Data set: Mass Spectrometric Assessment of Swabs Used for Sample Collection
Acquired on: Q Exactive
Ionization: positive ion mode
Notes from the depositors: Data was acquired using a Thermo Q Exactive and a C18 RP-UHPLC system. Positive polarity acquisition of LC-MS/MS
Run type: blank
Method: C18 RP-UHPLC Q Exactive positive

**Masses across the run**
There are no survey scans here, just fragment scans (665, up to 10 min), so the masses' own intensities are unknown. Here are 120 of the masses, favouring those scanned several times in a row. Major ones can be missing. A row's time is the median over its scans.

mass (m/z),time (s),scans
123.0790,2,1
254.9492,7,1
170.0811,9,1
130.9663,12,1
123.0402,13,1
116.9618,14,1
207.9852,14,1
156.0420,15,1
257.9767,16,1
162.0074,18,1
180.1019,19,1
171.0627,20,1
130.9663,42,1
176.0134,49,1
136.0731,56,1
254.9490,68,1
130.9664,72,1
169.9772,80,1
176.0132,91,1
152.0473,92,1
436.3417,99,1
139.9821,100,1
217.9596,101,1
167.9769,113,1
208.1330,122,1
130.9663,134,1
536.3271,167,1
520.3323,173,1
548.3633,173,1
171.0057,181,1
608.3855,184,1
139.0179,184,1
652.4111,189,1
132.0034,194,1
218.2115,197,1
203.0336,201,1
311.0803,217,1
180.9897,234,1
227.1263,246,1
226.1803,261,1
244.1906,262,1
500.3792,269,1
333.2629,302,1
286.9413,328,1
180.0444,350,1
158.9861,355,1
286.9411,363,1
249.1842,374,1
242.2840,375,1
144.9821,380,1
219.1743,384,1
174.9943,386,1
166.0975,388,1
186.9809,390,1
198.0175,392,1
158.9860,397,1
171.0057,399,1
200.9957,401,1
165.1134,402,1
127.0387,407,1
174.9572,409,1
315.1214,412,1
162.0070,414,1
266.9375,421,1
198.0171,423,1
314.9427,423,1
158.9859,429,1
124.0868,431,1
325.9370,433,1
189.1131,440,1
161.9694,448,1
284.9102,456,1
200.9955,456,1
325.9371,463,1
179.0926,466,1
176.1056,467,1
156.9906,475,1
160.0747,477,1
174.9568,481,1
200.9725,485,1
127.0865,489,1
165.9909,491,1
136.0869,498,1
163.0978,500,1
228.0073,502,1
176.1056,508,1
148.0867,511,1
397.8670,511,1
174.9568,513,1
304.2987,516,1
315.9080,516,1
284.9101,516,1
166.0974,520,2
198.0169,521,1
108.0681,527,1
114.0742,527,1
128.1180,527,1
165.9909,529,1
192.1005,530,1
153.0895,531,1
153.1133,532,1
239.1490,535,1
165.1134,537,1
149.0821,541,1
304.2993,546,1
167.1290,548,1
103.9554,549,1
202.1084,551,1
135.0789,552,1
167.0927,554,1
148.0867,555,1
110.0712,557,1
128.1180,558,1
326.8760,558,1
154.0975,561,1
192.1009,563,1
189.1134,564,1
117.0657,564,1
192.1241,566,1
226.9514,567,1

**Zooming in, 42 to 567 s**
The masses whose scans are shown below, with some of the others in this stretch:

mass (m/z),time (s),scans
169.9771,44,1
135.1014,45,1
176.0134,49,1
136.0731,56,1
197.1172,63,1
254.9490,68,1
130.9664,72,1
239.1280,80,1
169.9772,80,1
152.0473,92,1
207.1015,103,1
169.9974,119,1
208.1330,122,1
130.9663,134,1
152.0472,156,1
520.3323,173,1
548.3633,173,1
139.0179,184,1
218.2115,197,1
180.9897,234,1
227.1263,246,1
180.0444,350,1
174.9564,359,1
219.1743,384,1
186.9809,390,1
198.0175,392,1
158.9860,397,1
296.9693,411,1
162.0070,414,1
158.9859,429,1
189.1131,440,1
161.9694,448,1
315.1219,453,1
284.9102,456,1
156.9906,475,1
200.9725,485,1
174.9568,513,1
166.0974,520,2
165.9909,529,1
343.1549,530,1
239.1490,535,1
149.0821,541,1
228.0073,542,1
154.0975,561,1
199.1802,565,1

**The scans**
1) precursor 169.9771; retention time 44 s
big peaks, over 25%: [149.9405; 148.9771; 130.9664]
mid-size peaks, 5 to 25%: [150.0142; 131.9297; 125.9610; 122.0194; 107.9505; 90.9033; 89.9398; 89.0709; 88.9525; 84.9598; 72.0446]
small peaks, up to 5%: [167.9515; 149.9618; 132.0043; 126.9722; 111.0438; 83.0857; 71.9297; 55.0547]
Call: Likely inorganic or metal-containing ion.

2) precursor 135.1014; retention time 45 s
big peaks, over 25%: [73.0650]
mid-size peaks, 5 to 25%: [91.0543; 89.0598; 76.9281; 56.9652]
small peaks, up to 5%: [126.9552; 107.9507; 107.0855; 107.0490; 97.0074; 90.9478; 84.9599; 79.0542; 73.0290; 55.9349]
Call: [M+H]+ of C6H14O3, probably 2-(2-Ethoxyethoxy)ethanol, CCOCCOCCO. Likely class: Organooxygen compounds. This scan alone may not settle the call.
Assigned peaks:
- 89.0598 C4H9O2+ loss of C2H6O
- 73.0650 C4H9O+ loss of C2H6O2
Possible structures for C6H14O3 [M+H]+ (probability):
- 2-(2-Ethoxyethoxy)ethanol, CCOCCOCCO 75%
- none of these 25%

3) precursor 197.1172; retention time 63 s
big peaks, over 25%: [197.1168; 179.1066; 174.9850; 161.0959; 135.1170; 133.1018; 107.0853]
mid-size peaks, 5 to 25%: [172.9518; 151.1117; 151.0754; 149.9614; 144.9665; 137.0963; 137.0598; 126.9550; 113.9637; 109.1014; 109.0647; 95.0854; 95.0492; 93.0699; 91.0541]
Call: C11H16O3, [M+H]+: Loliolide or an isomer (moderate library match). CC1(C)CC(O)CC2(C)OC(=O)C=C12. Compound class: Benzofurans.
Assigned peaks:
- 197.1168 C11H17O3+ (precursor)
- 179.1066 C11H15O2+ loss of H2O
- 161.0959 C11H13O+ loss of 2 H2O
- 151.1117 C10H15O+ loss of CH2O2
- 151.0754 C9H11O2+ loss of C2H6O
- 137.0963 C9H13O+ loss of C2H4O2
- 137.0598 C8H9O2+ loss of C3H8O
- 135.1170 C10H15+ loss of CH2O3
- 133.1018 C10H13+ loss of CH2O2 + H2O
- 109.1014 C8H13+ loss of C3H4O3
- 109.0647 C7H9O+ loss of C4H8O2
- 107.0853 C8H11+ loss of C3H6O3
- 95.0854 C7H11+
- 95.0492 C6H7O+
- 93.0699 C7H9+
- 91.0541 C7H7+

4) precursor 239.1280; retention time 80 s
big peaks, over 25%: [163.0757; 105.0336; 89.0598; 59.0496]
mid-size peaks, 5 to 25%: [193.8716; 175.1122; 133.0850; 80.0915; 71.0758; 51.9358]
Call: C13H19O4+; most likely C13H18O4 as [M+H]+. No structure assigned.
Assigned peaks:
- 175.1122 C12H15O+ loss of CH2O2 + H2O
- 163.0757 C10H11O2+ loss of C3H8O2
- 105.0336 C7H5O+
- 89.0598 C4H9O2+
- 59.0496 C3H7O+
Possible structures for C13H18O4 [M+H]+ (probability):
- 2-[2-(2-methoxyethoxy)ethoxy]-1-phenylethanone, COCCOCCOCC(=O)c1ccccc1 14%
- 1-(2-hydroxypropoxy)propan-2-yl benzoate, CC(O)COCC(C)OC(=O)c1ccccc1 9%
- none of these 77%

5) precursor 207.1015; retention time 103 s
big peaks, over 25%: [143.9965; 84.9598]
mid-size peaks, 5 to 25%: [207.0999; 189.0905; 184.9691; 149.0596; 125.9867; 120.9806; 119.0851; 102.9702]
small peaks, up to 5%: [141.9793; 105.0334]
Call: Likely calcium adduct ion: CaC6H19N2O3+.

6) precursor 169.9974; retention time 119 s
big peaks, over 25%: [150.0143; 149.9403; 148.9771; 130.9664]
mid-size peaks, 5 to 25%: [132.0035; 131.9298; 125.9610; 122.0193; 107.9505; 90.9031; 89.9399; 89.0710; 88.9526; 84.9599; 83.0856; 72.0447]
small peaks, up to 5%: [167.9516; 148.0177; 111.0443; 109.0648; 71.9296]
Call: Likely inorganic or metal-containing ion.

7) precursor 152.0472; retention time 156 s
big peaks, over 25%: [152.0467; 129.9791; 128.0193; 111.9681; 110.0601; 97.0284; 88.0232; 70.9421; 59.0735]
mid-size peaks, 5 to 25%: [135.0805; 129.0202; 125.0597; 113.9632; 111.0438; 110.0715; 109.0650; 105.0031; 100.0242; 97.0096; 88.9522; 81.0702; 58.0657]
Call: No annotation.

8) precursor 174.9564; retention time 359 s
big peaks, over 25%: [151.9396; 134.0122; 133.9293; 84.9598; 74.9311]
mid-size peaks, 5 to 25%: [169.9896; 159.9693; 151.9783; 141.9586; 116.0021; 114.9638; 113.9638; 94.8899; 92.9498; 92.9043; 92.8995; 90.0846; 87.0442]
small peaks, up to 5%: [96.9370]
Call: Likely inorganic or metal-containing ion.

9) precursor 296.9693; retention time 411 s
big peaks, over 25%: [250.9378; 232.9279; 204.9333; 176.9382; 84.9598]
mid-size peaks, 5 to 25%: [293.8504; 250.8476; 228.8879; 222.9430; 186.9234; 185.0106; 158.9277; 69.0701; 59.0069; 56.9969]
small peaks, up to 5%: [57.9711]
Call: Likely inorganic or metal-containing ion.

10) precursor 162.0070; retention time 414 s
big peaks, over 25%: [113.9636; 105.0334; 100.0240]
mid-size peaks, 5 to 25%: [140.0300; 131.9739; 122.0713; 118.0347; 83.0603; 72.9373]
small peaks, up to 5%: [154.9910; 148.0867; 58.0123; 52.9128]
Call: Unknown.

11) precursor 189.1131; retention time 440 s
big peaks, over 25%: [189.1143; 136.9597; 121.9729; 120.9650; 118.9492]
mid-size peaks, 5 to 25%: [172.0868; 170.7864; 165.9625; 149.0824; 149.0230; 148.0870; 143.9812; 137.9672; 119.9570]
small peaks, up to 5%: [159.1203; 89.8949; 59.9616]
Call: Likely inorganic or metal-containing ion.

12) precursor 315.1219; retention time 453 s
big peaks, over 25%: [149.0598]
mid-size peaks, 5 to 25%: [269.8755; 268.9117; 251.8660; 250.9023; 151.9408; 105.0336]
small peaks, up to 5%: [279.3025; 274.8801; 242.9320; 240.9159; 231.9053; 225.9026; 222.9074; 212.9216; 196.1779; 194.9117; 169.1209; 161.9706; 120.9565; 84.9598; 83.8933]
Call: [M+H]+ of C18H18O5, probably Diethylene glycol dibenzoate, O=C(OCCOCCOC(=O)c1ccccc1)c1ccccc1.
Assigned peaks:
- 149.0598 C9H9O2+
- 105.0336 C7H5O+ benzoyl
Possible structures for C18H18O5 [M+H]+ (probability):
- Diethylene glycol dibenzoate, O=C(OCCOCCOC(=O)c1ccccc1)c1ccccc1 82%
- none of these 18%

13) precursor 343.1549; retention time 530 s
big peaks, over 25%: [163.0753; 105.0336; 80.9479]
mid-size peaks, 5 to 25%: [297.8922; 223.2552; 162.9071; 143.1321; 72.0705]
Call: Tentatively Di(propylene glycol) dibenzoate, CC(COCC(C)OC(=O)c1ccccc1)OC(=O)c1ccccc1 (C20H22O5, [M+H]+).
Assigned peaks:
- 163.0753 C10H11O2+
- 105.0336 C7H5O+
Possible structures for C20H22O5 [M+H]+ (probability):
- Di(propylene glycol) dibenzoate, CC(COCC(C)OC(=O)c1ccccc1)OC(=O)c1ccccc1 57%
- 2-(2-benzoyloxypropoxy)propyl benzoate, CC(COC(=O)c1ccccc1)OCC(C)OC(=O)c1ccccc1 4%
- none of these 39%

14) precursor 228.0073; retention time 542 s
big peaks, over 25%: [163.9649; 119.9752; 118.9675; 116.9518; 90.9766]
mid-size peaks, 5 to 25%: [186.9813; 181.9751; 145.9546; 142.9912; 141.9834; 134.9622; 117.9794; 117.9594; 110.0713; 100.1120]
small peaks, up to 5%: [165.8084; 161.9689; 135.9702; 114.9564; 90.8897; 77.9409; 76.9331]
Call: Likely inorganic or metal-containing ion.

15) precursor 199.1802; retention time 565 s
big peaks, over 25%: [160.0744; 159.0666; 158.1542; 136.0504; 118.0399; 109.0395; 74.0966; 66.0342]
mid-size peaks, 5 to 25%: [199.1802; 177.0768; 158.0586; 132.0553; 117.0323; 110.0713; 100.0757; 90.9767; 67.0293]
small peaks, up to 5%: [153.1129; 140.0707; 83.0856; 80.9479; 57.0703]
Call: Tentative composition C11H23N2O+. This ion alone may not settle the call. Some main peaks are unassigned, so the spectrum may be mixed.

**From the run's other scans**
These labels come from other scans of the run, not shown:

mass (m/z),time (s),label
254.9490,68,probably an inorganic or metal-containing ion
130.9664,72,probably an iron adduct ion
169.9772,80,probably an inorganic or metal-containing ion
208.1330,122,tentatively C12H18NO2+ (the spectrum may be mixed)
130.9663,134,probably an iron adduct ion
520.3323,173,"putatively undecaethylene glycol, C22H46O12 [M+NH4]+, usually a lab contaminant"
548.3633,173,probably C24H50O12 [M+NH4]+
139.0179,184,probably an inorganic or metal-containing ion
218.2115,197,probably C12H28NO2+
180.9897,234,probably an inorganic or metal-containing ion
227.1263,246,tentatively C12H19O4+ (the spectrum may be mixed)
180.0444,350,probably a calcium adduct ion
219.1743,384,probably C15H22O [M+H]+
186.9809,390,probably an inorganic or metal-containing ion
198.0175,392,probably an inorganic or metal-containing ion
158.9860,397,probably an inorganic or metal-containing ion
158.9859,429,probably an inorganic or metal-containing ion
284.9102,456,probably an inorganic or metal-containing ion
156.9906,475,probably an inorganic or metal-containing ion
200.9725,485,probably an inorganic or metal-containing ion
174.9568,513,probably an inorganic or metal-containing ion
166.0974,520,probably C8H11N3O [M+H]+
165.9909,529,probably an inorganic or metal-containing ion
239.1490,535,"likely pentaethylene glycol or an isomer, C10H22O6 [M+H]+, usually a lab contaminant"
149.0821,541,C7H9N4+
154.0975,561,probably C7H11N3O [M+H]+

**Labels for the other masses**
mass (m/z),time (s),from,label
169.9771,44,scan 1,probably an inorganic or metal-containing ion
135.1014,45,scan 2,"likely 2-(2-Ethoxyethoxy)ethanol, C6H14O3 [M+H]+, usually a lab contaminant"
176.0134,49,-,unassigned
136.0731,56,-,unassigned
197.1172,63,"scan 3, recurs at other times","tentatively Loliolide or an isomer, C11H16O3 [M+H]+ (perhaps background, or a peak's tail)"
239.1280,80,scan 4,probably C13H18O4 [M+H]+
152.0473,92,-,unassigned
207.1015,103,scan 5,probably a calcium adduct ion
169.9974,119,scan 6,probably an inorganic or metal-containing ion
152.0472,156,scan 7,unassigned
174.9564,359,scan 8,probably an inorganic or metal-containing ion
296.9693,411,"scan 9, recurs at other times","probably an inorganic or metal-containing ion (perhaps background, or a peak's tail)"
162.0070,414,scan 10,unassigned
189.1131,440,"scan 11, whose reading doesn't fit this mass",unassigned
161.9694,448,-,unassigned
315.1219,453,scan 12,"likely Diethylene glycol dibenzoate, C18H18O5 [M+H]+, usually a lab contaminant"
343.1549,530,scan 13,"tentatively Di(propylene glycol) dibenzoate, C20H22O5 [M+H]+, usually a lab contaminant"
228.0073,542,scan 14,probably an inorganic or metal-containing ion
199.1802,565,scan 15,tentatively C11H23N2O+ (the spectrum may be mixed)